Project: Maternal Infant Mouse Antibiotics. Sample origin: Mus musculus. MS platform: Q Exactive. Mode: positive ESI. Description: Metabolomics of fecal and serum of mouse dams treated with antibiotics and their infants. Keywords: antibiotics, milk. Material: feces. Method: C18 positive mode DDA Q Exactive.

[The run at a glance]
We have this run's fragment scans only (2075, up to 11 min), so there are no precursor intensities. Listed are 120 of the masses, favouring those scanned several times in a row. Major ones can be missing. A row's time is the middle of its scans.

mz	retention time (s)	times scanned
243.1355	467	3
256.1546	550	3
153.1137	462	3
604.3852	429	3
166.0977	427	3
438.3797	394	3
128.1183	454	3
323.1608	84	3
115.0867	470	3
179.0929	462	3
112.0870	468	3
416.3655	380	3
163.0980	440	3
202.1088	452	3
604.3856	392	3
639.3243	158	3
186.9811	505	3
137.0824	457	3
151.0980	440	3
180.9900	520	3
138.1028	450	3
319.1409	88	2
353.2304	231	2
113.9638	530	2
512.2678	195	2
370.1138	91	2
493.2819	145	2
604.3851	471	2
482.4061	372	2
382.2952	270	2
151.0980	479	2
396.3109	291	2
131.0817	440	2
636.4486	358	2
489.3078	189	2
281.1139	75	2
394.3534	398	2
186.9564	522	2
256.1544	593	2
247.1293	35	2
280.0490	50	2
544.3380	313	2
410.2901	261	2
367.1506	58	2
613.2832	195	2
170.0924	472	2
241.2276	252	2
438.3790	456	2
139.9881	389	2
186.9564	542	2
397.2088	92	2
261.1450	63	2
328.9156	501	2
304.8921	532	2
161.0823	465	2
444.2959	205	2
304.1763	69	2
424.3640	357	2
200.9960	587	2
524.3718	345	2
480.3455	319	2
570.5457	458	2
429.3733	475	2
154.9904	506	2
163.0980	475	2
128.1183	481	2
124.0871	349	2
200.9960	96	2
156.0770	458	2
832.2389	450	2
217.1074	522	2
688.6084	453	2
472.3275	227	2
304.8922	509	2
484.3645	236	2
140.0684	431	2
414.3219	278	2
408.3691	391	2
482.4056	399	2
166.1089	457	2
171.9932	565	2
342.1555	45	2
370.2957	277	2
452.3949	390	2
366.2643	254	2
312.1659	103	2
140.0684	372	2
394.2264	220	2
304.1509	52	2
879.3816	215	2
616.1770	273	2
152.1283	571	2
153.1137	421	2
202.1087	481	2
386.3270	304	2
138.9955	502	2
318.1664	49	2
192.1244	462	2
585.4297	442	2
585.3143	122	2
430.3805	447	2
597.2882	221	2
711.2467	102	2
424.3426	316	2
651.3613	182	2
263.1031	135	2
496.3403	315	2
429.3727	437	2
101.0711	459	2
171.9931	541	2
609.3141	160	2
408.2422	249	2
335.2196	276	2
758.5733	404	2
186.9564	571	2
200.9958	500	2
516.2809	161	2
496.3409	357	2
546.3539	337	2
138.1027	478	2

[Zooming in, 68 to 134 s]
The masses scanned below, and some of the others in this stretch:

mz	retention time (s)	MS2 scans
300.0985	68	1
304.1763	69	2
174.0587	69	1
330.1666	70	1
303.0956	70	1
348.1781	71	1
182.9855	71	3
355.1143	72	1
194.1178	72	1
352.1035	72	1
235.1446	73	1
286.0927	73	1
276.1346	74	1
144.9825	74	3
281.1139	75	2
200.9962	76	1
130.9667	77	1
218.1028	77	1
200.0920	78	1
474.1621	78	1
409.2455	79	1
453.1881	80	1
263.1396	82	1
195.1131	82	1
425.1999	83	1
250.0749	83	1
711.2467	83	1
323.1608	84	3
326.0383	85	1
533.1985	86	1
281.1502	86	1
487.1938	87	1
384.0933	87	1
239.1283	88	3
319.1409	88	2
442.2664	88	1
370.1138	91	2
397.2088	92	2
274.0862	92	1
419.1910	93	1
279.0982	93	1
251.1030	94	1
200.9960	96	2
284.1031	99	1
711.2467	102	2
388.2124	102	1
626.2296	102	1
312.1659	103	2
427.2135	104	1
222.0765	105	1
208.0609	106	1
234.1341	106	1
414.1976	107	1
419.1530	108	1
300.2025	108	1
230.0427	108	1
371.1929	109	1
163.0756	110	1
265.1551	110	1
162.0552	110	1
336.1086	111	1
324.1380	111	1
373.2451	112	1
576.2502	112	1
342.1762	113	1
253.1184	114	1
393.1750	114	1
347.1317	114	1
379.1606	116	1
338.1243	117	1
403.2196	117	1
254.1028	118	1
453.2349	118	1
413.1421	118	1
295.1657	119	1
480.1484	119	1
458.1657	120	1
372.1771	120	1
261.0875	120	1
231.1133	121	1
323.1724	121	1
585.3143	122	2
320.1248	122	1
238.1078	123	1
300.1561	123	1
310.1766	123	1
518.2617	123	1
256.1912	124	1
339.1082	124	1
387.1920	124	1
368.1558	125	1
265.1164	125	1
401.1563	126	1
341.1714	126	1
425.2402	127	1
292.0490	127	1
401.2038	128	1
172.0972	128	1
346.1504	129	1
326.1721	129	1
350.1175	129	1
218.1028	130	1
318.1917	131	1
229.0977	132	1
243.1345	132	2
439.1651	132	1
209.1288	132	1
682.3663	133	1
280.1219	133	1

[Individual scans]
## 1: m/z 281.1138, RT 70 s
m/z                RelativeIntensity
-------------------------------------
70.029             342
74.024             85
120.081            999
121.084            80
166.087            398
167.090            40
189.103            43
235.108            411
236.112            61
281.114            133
[M+H]+ of C13H16N2O5; best candidate, uncertain: beta-aspartyl-phenylalanine, NC(CC(=O)NC(Cc1ccccc1)C(=O)O)C(=O)O. Confidence 0.62.
Peak assignments: 70.029: C3H4NO+ | 74.024: C2H4NO2+ | 120.081: C8H10N+ (loss of C5H7NO5) | 166.087: C9H12NO2+ (loss of C4H5NO3) | 189.103: C11H13N2O+ (loss of C2H4O4) | 235.108: C12H15N2O3+ (loss of CH2O2) | 281.114: C13H17N2O5+ precursor
Candidates for C13H16N2O5 [M+H]+, with the chance of each: 0.62 beta-aspartyl-phenylalanine, NC(CC(=O)NC(Cc1ccccc1)C(=O)O)C(=O)O | 0.05 Asp-Phe, NC(CC(=O)O)C(=O)NC(Cc1ccccc1)C(=O)O | 0.33 something else

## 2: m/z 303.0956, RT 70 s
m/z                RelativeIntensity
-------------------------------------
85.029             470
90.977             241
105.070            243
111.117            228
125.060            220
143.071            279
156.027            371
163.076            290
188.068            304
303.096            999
Appears at about the same time as scan 1, and together they fit one molecule, C13H16N2O5, as [M+H]+ there and [M+Na]+ here. Without that clue: [M+Na]+ of C13H16N2O5; a weak lead is Asp-Phe, NC(CC(=O)O)C(=O)NC(Cc1ccccc1)C(=O)O or something close to it. Confidence 0.57.
Peak assignments: 85.029: C4H5O2+ | 105.070: C8H9+ (loss of C5H7N2NaO5) | 125.060: C7H9O2+ (loss of C6H7N2NaO3) | 143.071: C7H11O3+ (loss of C6H5N2NaO2) | 156.027: C4H7NNaO4+ (loss of C9H9NO) | 163.076: C10H11O2+ (loss of C3H5N2NaO3) | 188.068: C9H11NNaO2+ (loss of C4H5NO3) | 303.096: C13H16N2NaO5+ precursor
Candidates for C13H16N2O5 [M+Na]+, with the chance of each: 0.27 Asp-Phe, NC(CC(=O)O)C(=O)NC(Cc1ccccc1)C(=O)O | 0.11 H-phe-asp-oh, NC(Cc1ccccc1)C(=O)NC(CC(=O)O)C(=O)O | 0.62 something else

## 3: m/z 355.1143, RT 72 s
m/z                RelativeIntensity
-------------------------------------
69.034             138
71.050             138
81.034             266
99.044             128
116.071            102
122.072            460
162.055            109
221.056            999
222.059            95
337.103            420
Neutral losses: H2O to 337.103. Small ions: 122.072 C6H8N3+, 116.071 C5H10NO2+, 99.044 C5H7O2+, 81.034 C5H5O+, 71.050 C4H7O+, 69.034 C4H5O+.

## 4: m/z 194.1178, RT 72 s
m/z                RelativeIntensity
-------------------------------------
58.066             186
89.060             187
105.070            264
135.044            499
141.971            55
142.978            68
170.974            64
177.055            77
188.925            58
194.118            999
Ion formula probably C11H16NO2+. Confidence 0.66.
Peak assignments: 58.066: C3H8N+ (loss of C8H8O2) | 105.070: C8H9+ (loss of C3H7NO2) | 135.044: C8H7O2+ (loss of C3H9N) | 194.118: C11H16NO2+ precursor
Candidates for C11H16NO2 [M]+, with the chance of each: 0.34 (3-carboxyphenyl)methyl-trimethylazanium, C[N+](C)(C)Cc1cccc(C(=O)O)c1 | 0.05 (4-carboxyphenyl)methyl-trimethylazanium, C[N+](C)(C)Cc1ccc(C(=O)O)cc1 | 0.61 something else

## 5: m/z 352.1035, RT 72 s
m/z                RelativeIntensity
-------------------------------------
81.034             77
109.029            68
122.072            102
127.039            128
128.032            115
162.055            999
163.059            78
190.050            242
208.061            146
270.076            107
Composition C16H18NO8+; not identified further. A better scan would help confirm this. Confidence 0.95.
Peak assignments: 81.034: C5H5O+ | 109.029: C6H5O2+ | 127.039: C6H7O3+ | 162.055: C9H8NO2+ (loss of C7H10O6) | 190.050: C10H8NO3+ (loss of C6H10O5) | 208.061: C10H10NO4+ (loss of C6H8O4) | 270.076: C15H12NO4+

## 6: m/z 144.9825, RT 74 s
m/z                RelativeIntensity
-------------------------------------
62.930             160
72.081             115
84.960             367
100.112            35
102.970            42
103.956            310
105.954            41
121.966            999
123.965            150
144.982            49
Likely inorganic or metal-containing ion. Confidence 0.80.

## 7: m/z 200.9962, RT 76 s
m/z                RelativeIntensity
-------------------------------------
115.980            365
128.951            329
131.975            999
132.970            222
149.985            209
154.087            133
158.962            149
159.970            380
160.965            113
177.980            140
Likely inorganic or metal-containing ion. Confidence 0.80.

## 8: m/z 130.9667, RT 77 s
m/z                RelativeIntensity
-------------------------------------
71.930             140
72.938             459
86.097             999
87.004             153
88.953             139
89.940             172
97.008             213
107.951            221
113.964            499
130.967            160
Probably not a sample metabolite as such: iron adduct ion, FeC2H5NO2+. Confidence 0.97.

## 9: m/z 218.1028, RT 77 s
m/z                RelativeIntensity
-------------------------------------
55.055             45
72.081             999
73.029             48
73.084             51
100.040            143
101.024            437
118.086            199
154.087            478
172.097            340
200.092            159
[M+H]+ of C9H15NO5, probably 2-(3-carboxypropanoylamino)-3-methylbutanoic acid, CC(C)C(NC(=O)CCC(=O)O)C(=O)O. Confidence 0.72.
Peak assignments: 55.055: C4H7+ (loss of C5H9NO5) | 72.081: C4H10N+ valine immonium | 73.029: C3H5O2+ (loss of C6H11NO3) | 100.040: C4H6NO2+ (loss of C5H10O3) | 101.024: C4H5O3+ (loss of C5H11NO2) | 118.086: C5H12NO2+ (loss of C4H4O3) | 154.087: C8H12NO2+ (loss of CH2O2 + H2O) | 172.097: C8H14NO3+ (loss of CH2O2) | 200.092: C9H14NO4+ (loss of H2O)
Candidates for C9H15NO5 [M+H]+, with the chance of each: 0.72 2-(3-carboxypropanoylamino)-3-methylbutanoic acid, CC(C)C(NC(=O)CCC(=O)O)C(=O)O | 0.28 something else

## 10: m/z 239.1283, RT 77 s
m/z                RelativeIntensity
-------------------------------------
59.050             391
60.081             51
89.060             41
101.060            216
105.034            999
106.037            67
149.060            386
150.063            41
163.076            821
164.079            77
Likely formula C13H18O4 ([M+H]+, ion C13H19O4+). Confidence 0.71.
Peak assignments: 59.050: C3H7O+ (loss of C10H12O3) | 89.060: C4H9O2+ (loss of C9H10O2) | 101.060: C5H9O2+ (loss of C8H10O2) | 105.034: C7H5O+ (loss of C6H14O3) | 149.060: C9H9O2+ (loss of C4H10O2) | 163.076: C10H11O2+ (loss of C3H8O2)

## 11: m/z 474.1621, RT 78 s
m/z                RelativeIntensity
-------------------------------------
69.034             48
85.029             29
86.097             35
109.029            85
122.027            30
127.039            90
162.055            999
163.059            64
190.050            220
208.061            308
Ion formula probably C20H28NO12+. Confidence 0.66.
Peak assignments: 69.034: C4H5O+ | 109.029: C6H5O2+ | 127.039: C6H7O3+ | 162.055: C9H8NO2+ | 190.050: C10H8NO3+ | 208.061: C10H10NO4+

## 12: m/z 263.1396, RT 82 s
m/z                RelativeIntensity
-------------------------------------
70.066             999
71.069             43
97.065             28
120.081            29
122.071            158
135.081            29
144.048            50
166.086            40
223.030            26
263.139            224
[M+H]+ of C14H18N2O3; a weak lead is Prolylyphenylalanine, O=C(O)C(Cc1ccccc1)NC(=O)C1CCCN1 or something close to it. Confidence 0.70.
Peak assignments: 70.066: C4H8N+ (loss of C10H11NO3) | 263.139: C14H19N2O3+ precursor

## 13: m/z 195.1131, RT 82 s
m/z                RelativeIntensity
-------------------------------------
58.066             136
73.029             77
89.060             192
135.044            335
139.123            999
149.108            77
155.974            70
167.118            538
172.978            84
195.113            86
[M+H]+ of C10H14N2O2; a weak lead is O=C1C2CCCN2C(=O)C2CCCN12 or something close to it. Confidence 0.54.
Peak assignments: 58.066: C3H8N+ (loss of C7H7NO2) | 73.029: C3H5O2+ (loss of C7H10N2) | 135.044: C8H7O2+ (loss of C2H8N2) | 139.123: C8H15N2+ (loss of C2O2) | 149.108: C9H13N2+ (loss of CH2O2) | 167.118: C9H15N2O+ (loss of CO) | 195.113: C10H15N2O2+ precursor

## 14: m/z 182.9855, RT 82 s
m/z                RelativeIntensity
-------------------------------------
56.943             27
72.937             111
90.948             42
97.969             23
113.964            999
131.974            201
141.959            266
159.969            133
Likely inorganic or metal-containing ion. Confidence 0.80.

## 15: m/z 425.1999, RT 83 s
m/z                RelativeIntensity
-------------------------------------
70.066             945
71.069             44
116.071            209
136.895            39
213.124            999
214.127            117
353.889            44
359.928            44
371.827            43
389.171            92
Small ions: 116.071 C5H10NO2+, 70.066 C4H8N+.

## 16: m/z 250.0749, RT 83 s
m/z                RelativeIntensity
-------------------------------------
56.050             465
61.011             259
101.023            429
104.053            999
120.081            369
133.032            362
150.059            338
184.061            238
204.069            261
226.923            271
[M+H]+ of C9H15NO5S, probably N-succinyl methionine, CSCCC(NC(=O)CCC(=O)O)C(=O)O. Confidence 0.74.
Peak assignments: 56.050: C3H6N+ (loss of C6H10O5S) | 61.011: C2H5S+ (loss of C7H11NO5) | 101.023: C4H5O3+ (loss of C5H11NO2S) | 104.053: C4H10NS+ (loss of C5H6O5) | 120.081: C8H10N+ | 133.032: C5H9O2S+ (loss of C4H7NO3) | 150.059: C5H12NO2S+ (loss of C4H4O3) | 184.061: C8H10NO4+ | 204.069: C8H14NO3S+ (loss of CH2O2)
Candidates for C9H15NO5S [M+H]+, with the chance of each: 0.74 N-succinyl methionine, CSCCC(NC(=O)CCC(=O)O)C(=O)O | 0.26 something else

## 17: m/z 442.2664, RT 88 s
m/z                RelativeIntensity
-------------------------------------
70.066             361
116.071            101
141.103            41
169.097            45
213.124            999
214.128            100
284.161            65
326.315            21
Ion formula probably C20H36N5O6+. Confidence 0.72.
Peak assignments: 70.066: C4H8N+ | 116.071: C5H10NO2+ | 141.103: C7H13N2O+ | 169.097: C8H13N2O2+ | 213.124: C10H17N2O3+ | 284.161: C13H22N3O4+ (loss of C7H14N2O2)

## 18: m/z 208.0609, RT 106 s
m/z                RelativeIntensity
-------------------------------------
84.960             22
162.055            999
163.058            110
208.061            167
Composition C10H10NO4+; not identified further. Confidence 0.99.
Peak assignments: 162.055: C9H8NO2+ (loss of CH2O2) | 208.061: C10H10NO4+ precursor

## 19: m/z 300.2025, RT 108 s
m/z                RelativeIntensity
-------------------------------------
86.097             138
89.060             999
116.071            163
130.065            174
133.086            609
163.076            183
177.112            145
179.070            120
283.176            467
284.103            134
Hexaethylene glycol, OCCOCCOCCOCCOCCOCCO; C12H26O7, [M+NH4]+. No standard was run. Confidence 0.93.
Peak assignments: 89.060: C4H9O2+ | 133.086: C6H13O3+ | 163.076: C10H11O2+ | 283.176: C12H27O7+ (loss of NH3)
Candidates for C12H26O7 [M+NH4]+, with the chance of each: 0.93 Hexaethylene glycol, OCCOCCOCCOCCOCCOCCO | 0.07 something else

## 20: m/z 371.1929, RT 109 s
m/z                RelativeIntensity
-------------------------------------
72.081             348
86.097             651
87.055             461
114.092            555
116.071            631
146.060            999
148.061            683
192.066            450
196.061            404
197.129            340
Likely formula C16H26N4O6 ([M+H]+, ion C16H27N4O6+). Confidence 0.97.
Peak assignments: 72.081: C4H10N+ | 86.097: C5H12N+ | 87.055: C3H7N2O+ | 114.092: C6H12NO+ | 116.071: C5H10NO2+ | 146.060: C9H8NO+ | 148.061: C5H10NO4+ | 192.066: C10H10NO3+ (loss of C6H17N3O3) | 196.061: C9H10NO4+ (loss of C7H17N3O2) | 197.129: C10H17N2O2+ (loss of C6H10N2O4)

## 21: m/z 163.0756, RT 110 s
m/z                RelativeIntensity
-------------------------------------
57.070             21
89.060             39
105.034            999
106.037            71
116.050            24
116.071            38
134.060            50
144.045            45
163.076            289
Composition C10H11O2+; not identified further. Confidence 1.00.
Peak assignments: 105.034: C7H5O+ (loss of C3H6O) | 163.076: C10H11O2+ precursor
Candidates for C10H10O2 [M+H]+, with the chance of each: 0.30 Benzoylacetone, CC(=O)CC(=O)c1ccccc1 | 0.10 Allyl benzoate, C=CCOC(=O)c1ccccc1 | 0.60 something else

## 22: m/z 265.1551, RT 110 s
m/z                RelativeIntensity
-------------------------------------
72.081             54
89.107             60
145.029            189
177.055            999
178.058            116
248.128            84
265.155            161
[M+H]+, C14H20N2O3, COc1cc(C=CC(=O)NCCCCN)ccc1O, Feruloylputrescine [level 2].
Peak assignments: 72.081: C4H10N+ (loss of C10H11NO3) | 89.107: C4H13N2+ (loss of C10H8O3) | 145.029: C9H5O2+ | 177.055: C10H9O3+ feruloyl acylium | 248.128: C14H18NO3+ (loss of NH3) | 265.155: C14H21N2O3+ precursor

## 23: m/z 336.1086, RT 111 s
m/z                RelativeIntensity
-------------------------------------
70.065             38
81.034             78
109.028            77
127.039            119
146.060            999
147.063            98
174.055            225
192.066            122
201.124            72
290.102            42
Composition C16H18NO7+; not identified further. Confidence 1.00.
Peak assignments: 81.034: C5H5O+ | 109.028: C6H5O2+ | 127.039: C6H7O3+ | 146.060: C9H8NO+ (loss of C7H10O6) | 174.055: C10H8NO2+ (loss of C6H10O5) | 192.066: C10H10NO3+ (loss of C6H8O4) | 290.102: C15H16NO5+ (loss of CH2O2)

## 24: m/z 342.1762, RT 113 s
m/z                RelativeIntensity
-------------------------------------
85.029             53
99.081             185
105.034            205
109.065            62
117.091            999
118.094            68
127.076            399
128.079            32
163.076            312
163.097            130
Likely formula C13H24O9 ([M+NH4]+, ion C13H28NO9+). Confidence 0.97.
Peak assignments: 85.029: C4H5O2+ | 99.081: C6H11O+ | 105.034: C7H5O+ | 109.065: C7H9O+ | 117.091: C6H13O2+ | 127.076: C7H11O2+ | 163.076: C10H11O2+ | 163.097: C7H15O4+ (loss of C6H13NO5)

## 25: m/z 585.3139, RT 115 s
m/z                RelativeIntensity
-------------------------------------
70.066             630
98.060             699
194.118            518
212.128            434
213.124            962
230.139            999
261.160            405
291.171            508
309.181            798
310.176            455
Likely formula C27H44N4O10 ([M+H]+, ion C27H45N4O10+). Confidence 0.93. Class: Carboxylic acids and derivatives.
Peak assignments: 70.066: C4H8N+ | 98.060: C5H8NO+ | 194.118: C11H16NO2+ | 212.128: C11H18NO3+ | 213.124: C10H17N2O3+ | 230.139: C11H20NO4+ | 261.160: C15H21N2O2+ | 291.171: C16H23N2O3+ | 309.181: C16H25N2O4+
Candidates for C27H44N4O10 [M+H]+, with the chance of each: 0.12 CC(C)CC(NCC(=O)C(O)C(O)C(O)CO)C(=O)N1CCCC1C(=O)N1CCCC1C(=O)N1CCCC1C(=O)O (in silico) | 0.05 CCC(C)C(NCC(=O)C(O)C(O)C(O)CO)C(=O)N1CCCC1C(=O)N1CCCC1C(=O)N1CCCC1C(=O)O (in silico) | 0.83 something else

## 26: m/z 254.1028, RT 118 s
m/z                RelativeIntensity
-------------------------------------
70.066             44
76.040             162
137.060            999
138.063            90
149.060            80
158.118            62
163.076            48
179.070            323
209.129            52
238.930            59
Likely formula C12H15NO5 ([M+H]+, ion C12H16NO5+). Confidence 0.93. Class: Carboxylic acids and derivatives.
Peak assignments: 70.066: C4H8N+ (loss of C8H8O5) | 76.040: C2H6NO2+ (loss of C10H10O3) | 137.060: C8H9O2+ (loss of C4H7NO3) | 149.060: C9H9O2+ (loss of C3H7NO3) | 163.076: C10H11O2+ (loss of C2H5NO3) | 179.070: C10H11O3+ (loss of C2H5NO2)
Candidates for C12H15NO5 [M+H]+, with the chance of each: 0.15 2-[3-(4-hydroxy-3-methoxyphenyl)propanoylamino]acetic acid, COc1cc(CCC(=O)NCC(=O)O)ccc1O (in silico) | 0.85 something else

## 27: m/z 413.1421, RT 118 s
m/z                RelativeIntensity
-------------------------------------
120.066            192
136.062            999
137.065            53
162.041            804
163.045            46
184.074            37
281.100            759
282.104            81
N6-Threonylcarbamoyladenosine, C15H20N6O8, [M+H]+, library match (level 2). SMILES CC(O)C(NC(=O)Nc1ncnc2c1ncn2C1OC(CO)C(O)C1O)C(=O)O.
Peak assignments: 120.066: C4H10NO3+ | 136.062: C5H6N5+ protonated adenine | 162.041: C6H4N5O+ | 281.100: C10H13N6O4+ (loss of C5H8O4)

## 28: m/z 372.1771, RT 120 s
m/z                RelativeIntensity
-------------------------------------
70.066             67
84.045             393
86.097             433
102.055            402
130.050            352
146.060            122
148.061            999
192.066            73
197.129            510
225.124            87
Likely formula C16H25N3O7 ([M+H]+, ion C16H26N3O7+). Confidence 0.92.
Peak assignments: 70.066: C4H8N+ | 84.045: C4H6NO+ | 86.097: C5H12N+ | 102.055: C4H8NO2+ | 130.050: C5H8NO3+ | 146.060: C9H8NO+ | 148.061: C5H10NO4+ | 192.066: C10H10NO3+ (loss of C6H16N2O4) | 197.129: C10H17N2O2+ (loss of C6H9NO5) | 225.124: C11H17N2O3+ (loss of C5H9NO4)
Candidates, with the chance of each: 0.15 CC(C)CC(NC(=O)C1CCC(=O)N1)C(=O)NC(CCC(=O)O)C(=O)O as [M+H]+ (in silico) | 0.10 Glu-Leu-Glu, CC(C)CC(NC(=O)C(N)CCC(=O)O)C(=O)NC(CCC(=O)O)C(=O)O as [M+H-H2O]+ | 0.75 something else

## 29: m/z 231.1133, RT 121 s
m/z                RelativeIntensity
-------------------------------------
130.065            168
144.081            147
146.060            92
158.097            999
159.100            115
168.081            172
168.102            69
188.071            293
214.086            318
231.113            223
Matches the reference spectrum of Tetrahydroharman-3-carboxylic acid. Formula C13H14N2O2, ion [M+H]+, structure CC1NC(C(=O)O)Cc2c1[nH]c1ccccc21.
Peak assignments: 130.065: C9H8N+ indolylmethyl (quinolinium) | 144.081: C10H10N+ (loss of C3H5NO2) | 146.060: C9H8NO+ (loss of C4H7NO) | 158.097: C11H12N+ (loss of C2H3NO2) | 168.081: C12H10N+ (loss of CH5NO2) | 188.071: C11H10NO2+ (loss of C2H5N) | 214.086: C13H12NO2+ (loss of NH3) | 231.113: C13H15N2O2+ precursor

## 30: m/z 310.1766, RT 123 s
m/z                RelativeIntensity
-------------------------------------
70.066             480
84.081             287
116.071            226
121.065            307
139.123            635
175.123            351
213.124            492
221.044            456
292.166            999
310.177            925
Ion formula probably C15H24N3O4+. Confidence 0.88.
Peak assignments: 70.066: C4H8N+ | 84.081: C5H10N+ | 116.071: C5H10NO2+ (loss of C10H14N2O2) | 121.065: C8H9O+ (loss of C7H15N3O3) | 139.123: C8H15N2+ (loss of C7H9NO4) | 175.123: C11H15N2+ (loss of C4H9NO4) | 213.124: C10H17N2O3+ (loss of C5H7NO) | 292.166: C15H22N3O3+ (loss of H2O) | 310.177: C15H24N3O4+ precursor

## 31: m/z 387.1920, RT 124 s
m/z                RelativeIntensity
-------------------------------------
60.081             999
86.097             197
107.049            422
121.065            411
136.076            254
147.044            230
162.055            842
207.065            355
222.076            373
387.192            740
Likely formula C21H27N2O5 ([M]+, ion C21H27N2O5+). Confidence 0.90.
Peak assignments: 60.081: C3H10N+ | 86.097: C5H12N+ | 107.049: C7H7O+ | 121.065: C8H9O+ | 136.076: C8H10NO+ | 147.044: C9H7O2+ | 162.055: C9H8NO2+ | 207.065: C11H11O4+ (loss of C10H16N2O) | 222.076: C11H12NO4+ (loss of C10H15NO) | 387.192: C21H27N2O5+ precursor
Candidates for C21H27N2O5 [M]+, with the chance of each: 0.22 C[N+](C)(C)C(Cc1ccc(O)cc1)C(=O)NC(Cc1ccc(O)cc1)C(=O)O (in silico) | 0.78 something else

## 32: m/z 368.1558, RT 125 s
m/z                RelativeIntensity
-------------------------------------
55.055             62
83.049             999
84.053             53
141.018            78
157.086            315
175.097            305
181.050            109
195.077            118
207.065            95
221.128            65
Likely formula C14H22O10 ([M+NH4]+, ion C14H26NO10+). Confidence 1.00.
Peak assignments: 55.055: C4H7+ | 83.049: C5H7O+ | 141.018: C6H5O4+ | 157.086: C8H13O3+ | 175.097: C8H15O4+ (loss of C6H11NO6) | 181.050: C9H9O4+ | 207.065: C11H11O4+

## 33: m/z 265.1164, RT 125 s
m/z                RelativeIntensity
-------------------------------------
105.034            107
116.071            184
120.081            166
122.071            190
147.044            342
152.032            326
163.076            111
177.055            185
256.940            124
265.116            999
Composition C11H18N2NaO4+; not identified further. Another ion of the same compound would help confirm this. Confidence 0.97.
Peak assignments: 105.034: C7H5O+ | 116.071: C5H10NO2+ (loss of C6H8NNaO2) | 120.081: C8H10N+ (loss of C3H8NNaO4) | 147.044: C9H7O2+ | 152.032: C5H7NNaO3+ (loss of C6H11NO) | 163.076: C10H11O2+ | 177.055: C10H9O3+ | 265.116: C11H18N2NaO4+ precursor

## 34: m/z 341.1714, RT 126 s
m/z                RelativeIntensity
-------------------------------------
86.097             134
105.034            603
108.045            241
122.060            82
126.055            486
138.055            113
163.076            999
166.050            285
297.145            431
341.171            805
Ion formula probably C16H25N2O6+. Confidence 0.50.
Peak assignments: 86.097: C5H12N+ | 105.034: C7H5O+ | 108.045: C6H6NO+ | 122.060: C7H8NO+ | 126.055: C6H8NO2+ | 138.055: C7H8NO2+ | 163.076: C10H11O2+ (loss of C6H14N2O4) | 166.050: C8H8NO3+ (loss of C8H17NO3) | 297.145: C14H21N2O5+ (loss of C2H4O) | 341.171: C16H25N2O6+ precursor

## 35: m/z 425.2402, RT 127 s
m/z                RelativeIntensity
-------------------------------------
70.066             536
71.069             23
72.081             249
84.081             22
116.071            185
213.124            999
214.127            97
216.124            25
Composition C20H33N4O6+; not identified further. Confidence 0.99. Class: Polypeptides.
Peak assignments: 70.066: C4H8N+ | 72.081: C4H10N+ | 116.071: C5H10NO2+ | 213.124: C10H17N2O3+

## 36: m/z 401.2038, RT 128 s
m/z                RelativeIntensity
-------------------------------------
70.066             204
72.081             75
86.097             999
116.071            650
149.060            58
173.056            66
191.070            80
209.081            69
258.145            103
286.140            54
Likely formula C17H28N4O7 ([M+H]+, ion C17H29N4O7+). Confidence 0.98.
Peak assignments: 70.066: C4H8N+ | 72.081: C4H10N+ | 86.097: C5H12N+ | 116.071: C5H10NO2+ | 149.060: C9H9O2+ | 173.056: C6H9N2O4+ | 191.070: C11H11O3+ | 209.081: C11H13O4+ (loss of C6H16N4O3) | 258.145: C11H20N3O4+ (loss of C6H9NO3) | 286.140: C12H20N3O5+ (loss of C5H9NO2)

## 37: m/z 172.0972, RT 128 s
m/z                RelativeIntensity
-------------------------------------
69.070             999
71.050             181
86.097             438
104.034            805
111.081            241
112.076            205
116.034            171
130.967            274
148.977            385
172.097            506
Composition C8H14NO3+; not identified further. Possibly formed in the source. Confidence 0.99.
Peak assignments: 69.070: C5H9+ (loss of C3H5NO3) | 71.050: C4H7O+ (loss of C4H7NO2) | 86.097: C5H12N+ (loss of C3H2O3) | 104.034: C3H6NO3+ (loss of C5H8) | 111.081: C7H11O+ (loss of CH3NO2) | 112.076: C6H10NO+ (loss of C2H4O2) | 116.034: C4H6NO3+ (loss of C4H8) | 172.097: C8H14NO3+ precursor

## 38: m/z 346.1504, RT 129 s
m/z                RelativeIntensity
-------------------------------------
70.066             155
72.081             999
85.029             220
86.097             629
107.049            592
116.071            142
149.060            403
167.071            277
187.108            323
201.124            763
Composition C15H24NO8+; not identified further. Confidence 0.99.
Peak assignments: 85.029: C4H5O2+ | 107.049: C7H7O+ | 149.060: C9H9O2+ (loss of C6H15NO6) | 167.071: C9H11O3+ (loss of C6H13NO5)

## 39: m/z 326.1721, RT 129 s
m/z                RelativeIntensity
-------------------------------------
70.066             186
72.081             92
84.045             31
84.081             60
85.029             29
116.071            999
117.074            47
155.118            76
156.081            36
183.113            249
Composition C15H24N3O5+; not identified further. Confidence 0.97.
Peak assignments: 70.066: C4H8N+ | 72.081: C4H10N+ | 84.081: C5H10N+ | 116.071: C5H10NO2+ | 155.118: C8H15N2O+ (loss of C7H9NO4) | 183.113: C9H15N2O2+ (loss of C6H9NO3)
Candidates, with the chance of each: 0.10 Glu-Val-Pro, CC(C)C(NC(=O)C(N)CCC(=O)O)C(=O)N1CCCC1C(=O)O as [M+H-H2O]+ | 0.07 CC(C)C(NC(=O)C1CCC(=O)N1)C(=O)N1CCCC1C(=O)O as [M+H]+ (in silico) | 0.83 something else

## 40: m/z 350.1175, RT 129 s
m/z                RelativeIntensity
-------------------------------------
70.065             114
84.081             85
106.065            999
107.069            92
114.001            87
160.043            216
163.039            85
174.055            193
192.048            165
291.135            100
C16H19N3O4S, [M+H]+: Ampicillin or an isomer (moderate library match). C1(=O)C(NC(=O)C(N)c2ccccc2)C2SC(C)(C)C(C(=O)O)N12.
Peak assignments: 70.065: C4H8N+ | 106.065: C7H8N+ | 114.001: C4H4NOS+ | 160.043: C6H10NO2S+ (loss of C10H10N2O2) | 174.055: C10H8NO2+ (loss of C6H12N2O2S) | 192.048: C10H10NOS+ (loss of C6H10N2O3)

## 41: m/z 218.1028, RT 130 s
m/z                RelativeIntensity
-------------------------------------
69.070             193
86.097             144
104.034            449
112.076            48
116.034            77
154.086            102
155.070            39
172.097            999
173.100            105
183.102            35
Likely formula C9H15NO5 ([M+H]+, ion C9H16NO5+). Confidence 0.97.
Peak assignments: 69.070: C5H9+ (loss of C4H7NO5) | 86.097: C5H12N+ (loss of C4H4O5) | 104.034: C3H6NO3+ (loss of C6H10O2) | 112.076: C6H10NO+ (loss of C3H6O4) | 116.034: C4H6NO3+ (loss of C5H10O2) | 154.086: C8H12NO2+ (loss of CH2O2 + H2O) | 172.097: C8H14NO3+ (loss of CH2O2)
Candidates for C9H15NO5 [M+H]+, with the chance of each: 0.19 2-[(2-carboxyacetyl)amino]-3-methylpentanoic acid, CCC(C)C(NC(=O)CC(=O)O)C(=O)O (in silico) | 0.81 something else

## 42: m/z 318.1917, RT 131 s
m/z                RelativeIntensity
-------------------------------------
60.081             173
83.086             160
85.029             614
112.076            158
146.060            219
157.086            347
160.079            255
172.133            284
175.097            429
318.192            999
acylcarnitine; CAR 8:1;O2; C15H27NO6; [M+H]+.
Peak assignments: 60.081: C3H10N+ | 83.086: C6H11+ | 85.029: C4H5O2+ | 112.076: C6H10NO+ | 146.060: C9H8NO+ | 157.086: C8H13O3+ (loss of C7H15NO3) | 172.133: C9H18NO2+ (loss of C6H10O4) | 175.097: C8H15O4+ (loss of C7H13NO2) | 318.192: C15H28NO6+ precursor

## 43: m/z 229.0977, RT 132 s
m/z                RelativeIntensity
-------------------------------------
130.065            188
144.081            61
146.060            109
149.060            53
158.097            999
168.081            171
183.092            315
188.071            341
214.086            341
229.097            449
Composition C13H13N2O2+; not identified further. Confidence 1.00.
Peak assignments: 130.065: C9H8N+ (loss of C4H5NO2) | 144.081: C10H10N+ (loss of C3H3NO2) | 146.060: C9H8NO+ (loss of C4H5NO) | 149.060: C9H9O2+ (loss of C4H4N2) | 158.097: C11H12N+ (loss of C2HNO2) | 168.081: C12H10N+ (loss of CH3NO2) | 183.092: C12H11N2+ (loss of CH2O2) | 188.071: C11H10NO2+ (loss of C2H3N) | 229.097: C13H13N2O2+ precursor

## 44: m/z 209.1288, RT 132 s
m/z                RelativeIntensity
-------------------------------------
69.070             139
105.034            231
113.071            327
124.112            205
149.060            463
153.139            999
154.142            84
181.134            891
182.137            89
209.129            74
Ion formula probably C11H17N2O2+. Confidence 0.83.
Peak assignments: 69.070: C5H9+ (loss of C6H8N2O2) | 105.034: C7H5O+ (loss of C4H12N2O) | 113.071: C5H9N2O+ (loss of C6H8O) | 124.112: C8H14N+ (loss of C3H3NO2) | 149.060: C9H9O2+ (loss of C2H8N2) | 153.139: C9H17N2+ (loss of C2O2) | 181.134: C10H17N2O+ (loss of CO) | 209.129: C11H17N2O2+ precursor

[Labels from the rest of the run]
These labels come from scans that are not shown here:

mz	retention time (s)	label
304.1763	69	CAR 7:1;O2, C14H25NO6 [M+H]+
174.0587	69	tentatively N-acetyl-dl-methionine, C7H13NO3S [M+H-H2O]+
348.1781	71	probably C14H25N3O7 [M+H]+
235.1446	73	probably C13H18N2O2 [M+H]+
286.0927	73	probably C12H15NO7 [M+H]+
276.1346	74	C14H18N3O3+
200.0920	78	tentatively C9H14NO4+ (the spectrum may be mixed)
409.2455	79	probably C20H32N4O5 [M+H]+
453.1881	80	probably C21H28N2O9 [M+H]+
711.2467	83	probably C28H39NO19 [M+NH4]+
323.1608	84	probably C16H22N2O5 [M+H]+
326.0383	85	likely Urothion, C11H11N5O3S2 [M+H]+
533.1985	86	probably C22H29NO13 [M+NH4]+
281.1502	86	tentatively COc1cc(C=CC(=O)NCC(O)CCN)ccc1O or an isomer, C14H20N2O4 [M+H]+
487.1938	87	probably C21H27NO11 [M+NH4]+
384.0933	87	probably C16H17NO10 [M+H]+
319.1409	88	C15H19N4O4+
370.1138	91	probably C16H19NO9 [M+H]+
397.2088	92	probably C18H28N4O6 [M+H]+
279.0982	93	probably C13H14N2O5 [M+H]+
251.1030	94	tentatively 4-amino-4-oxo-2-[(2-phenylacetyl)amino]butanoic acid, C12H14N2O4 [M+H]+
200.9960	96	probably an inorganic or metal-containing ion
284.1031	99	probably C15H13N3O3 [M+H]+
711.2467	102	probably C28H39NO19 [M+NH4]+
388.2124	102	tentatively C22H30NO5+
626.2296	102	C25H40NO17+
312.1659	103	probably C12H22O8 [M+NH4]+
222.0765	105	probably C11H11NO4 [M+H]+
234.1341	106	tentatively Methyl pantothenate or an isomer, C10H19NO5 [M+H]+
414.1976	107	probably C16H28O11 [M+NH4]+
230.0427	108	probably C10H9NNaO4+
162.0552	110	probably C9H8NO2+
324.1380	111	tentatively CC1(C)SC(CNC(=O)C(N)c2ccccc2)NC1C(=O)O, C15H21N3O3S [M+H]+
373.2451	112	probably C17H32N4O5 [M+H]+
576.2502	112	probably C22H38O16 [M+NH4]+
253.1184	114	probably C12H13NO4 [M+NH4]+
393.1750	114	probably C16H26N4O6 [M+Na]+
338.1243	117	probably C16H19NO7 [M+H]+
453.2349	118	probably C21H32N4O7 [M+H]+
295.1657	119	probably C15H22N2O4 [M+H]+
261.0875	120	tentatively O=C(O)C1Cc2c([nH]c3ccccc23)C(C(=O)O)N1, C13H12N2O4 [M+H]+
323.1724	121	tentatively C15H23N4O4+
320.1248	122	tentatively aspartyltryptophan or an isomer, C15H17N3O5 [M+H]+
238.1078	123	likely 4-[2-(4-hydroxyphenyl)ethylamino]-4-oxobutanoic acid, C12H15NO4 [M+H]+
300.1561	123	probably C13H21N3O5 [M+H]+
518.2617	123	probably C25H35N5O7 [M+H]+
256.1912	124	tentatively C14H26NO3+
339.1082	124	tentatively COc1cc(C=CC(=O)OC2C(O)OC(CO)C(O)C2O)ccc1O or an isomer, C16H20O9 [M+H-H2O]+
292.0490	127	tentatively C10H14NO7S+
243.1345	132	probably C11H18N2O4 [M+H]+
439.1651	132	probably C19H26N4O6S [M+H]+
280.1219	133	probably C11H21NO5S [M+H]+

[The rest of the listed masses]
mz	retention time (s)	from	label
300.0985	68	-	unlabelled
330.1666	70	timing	probably [M+H-H2O]+ of the molecule that gives 348.1781 (C14H25N3O7)
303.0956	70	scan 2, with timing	tentatively Asp-Phe or an isomer, C13H16N2O5 [M+Na]+, though it may just be [M+Na]+ of the molecule that gives 281.1139 (tentatively beta-aspartyl-phenylalanine)
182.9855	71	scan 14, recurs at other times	probably an inorganic or metal-containing ion (perhaps background, or a peak's tail)
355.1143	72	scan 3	unlabelled
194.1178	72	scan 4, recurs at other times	tentatively C11H16NO2+ (perhaps background, or a peak's tail)
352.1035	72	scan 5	probably C16H18NO8+
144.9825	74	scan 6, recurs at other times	probably an inorganic or metal-containing ion (perhaps background, or a peak's tail)
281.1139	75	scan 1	tentatively beta-aspartyl-phenylalanine, C13H16N2O5 [M+H]+
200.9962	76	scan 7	probably an inorganic or metal-containing ion
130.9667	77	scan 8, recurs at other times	probably an iron adduct ion (perhaps background, or a peak's tail)
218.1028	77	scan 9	likely 2-(3-carboxypropanoylamino)-3-methylbutanoic acid, C9H15NO5 [M+H]+
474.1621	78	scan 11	tentatively C20H28NO12+
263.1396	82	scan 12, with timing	tentatively Prolylyphenylalanine or an isomer, C14H18N2O3 [M+H]+, though it may just be [M+H-H2O]+ of the molecule that gives 281.1502 (tentatively COc1cc(C=CC(=O)NCC(O)CCN)ccc1O or an isomer)
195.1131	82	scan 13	tentatively O=C1C2CCCN2C(=O)C2CCCN12 or an isomer, C10H14N2O2 [M+H]+
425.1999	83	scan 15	unlabelled
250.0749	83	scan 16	likely N-succinyl methionine, C9H15NO5S [M+H]+
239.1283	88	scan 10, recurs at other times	probably C13H18O4 [M+H]+ (perhaps background, or a peak's tail)
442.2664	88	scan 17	tentatively C20H36N5O6+
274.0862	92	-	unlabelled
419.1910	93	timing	probably [M+Na]+ of the molecule that gives 397.2088 (C18H28N4O6)
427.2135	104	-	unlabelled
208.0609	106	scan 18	C10H10NO4+
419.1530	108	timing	probably [M+Na]+ of the molecule that gives 414.1976 (C16H28O11)
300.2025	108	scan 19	Hexaethylene glycol, C12H26O7 [M+NH4]+, usually a lab contaminant
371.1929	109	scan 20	probably C16H26N4O6 [M+H]+
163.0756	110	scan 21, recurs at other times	C10H11O2+ (perhaps background, or a peak's tail)
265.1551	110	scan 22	putatively Feruloylputrescine, C14H20N2O3 [M+H]+
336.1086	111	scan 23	C16H18NO7+
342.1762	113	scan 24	probably C13H24O9 [M+NH4]+
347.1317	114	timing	probably [M+Na]+ of the molecule that gives 342.1762 (C13H24O9)
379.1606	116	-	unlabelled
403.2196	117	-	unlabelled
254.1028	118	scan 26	probably C12H15NO5 [M+H]+
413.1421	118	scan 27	putatively N6-Threonylcarbamoyladenosine, C15H20N6O8 [M+H]+
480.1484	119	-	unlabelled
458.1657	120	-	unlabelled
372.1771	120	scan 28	probably C16H25N3O7 [M+H]+
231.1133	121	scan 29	putatively Tetrahydroharman-3-carboxylic acid, C13H14N2O2 [M+H]+
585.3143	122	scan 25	probably C27H44N4O10 [M+H]+
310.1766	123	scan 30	tentatively C15H24N3O4+
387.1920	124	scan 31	probably C21H27N2O5 [M]+
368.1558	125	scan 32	probably C14H22O10 [M+NH4]+
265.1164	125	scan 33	probably C11H18N2NaO4+
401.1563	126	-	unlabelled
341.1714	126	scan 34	tentatively C16H25N2O6+
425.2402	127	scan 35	C20H33N4O6+
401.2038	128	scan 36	probably C17H28N4O7 [M+H]+
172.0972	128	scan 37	C8H14NO3+
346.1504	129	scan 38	C15H24NO8+
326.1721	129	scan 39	C15H24N3O5+
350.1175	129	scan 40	tentatively Ampicillin or an isomer, C16H19N3O4S [M+H]+
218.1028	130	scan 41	probably C9H15NO5 [M+H]+
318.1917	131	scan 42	CAR 8:1;O2, C15H27NO6 [M+H]+
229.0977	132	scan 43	C13H13N2O2+
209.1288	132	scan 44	tentatively C11H17N2O2+
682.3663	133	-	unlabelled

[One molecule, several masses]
- At 71 s, 2 masses probably come from one molecule, C14H25N3O7: 348.1781 [M+H]+ and 330.1666 [M+H-H2O]+.
- At 92 s, 2 masses probably come from one molecule, C18H28N4O6: 397.2088 [M+H]+ and 419.1910 [M+Na]+.
- At 107 s, 2 masses probably come from one molecule, C16H28O11: 414.1976 [M+NH4]+ and 419.1530 [M+Na]+.
- At 113 s, 2 masses probably come from one molecule, C13H24O9: 342.1762 [M+NH4]+ and 347.1317 [M+Na]+.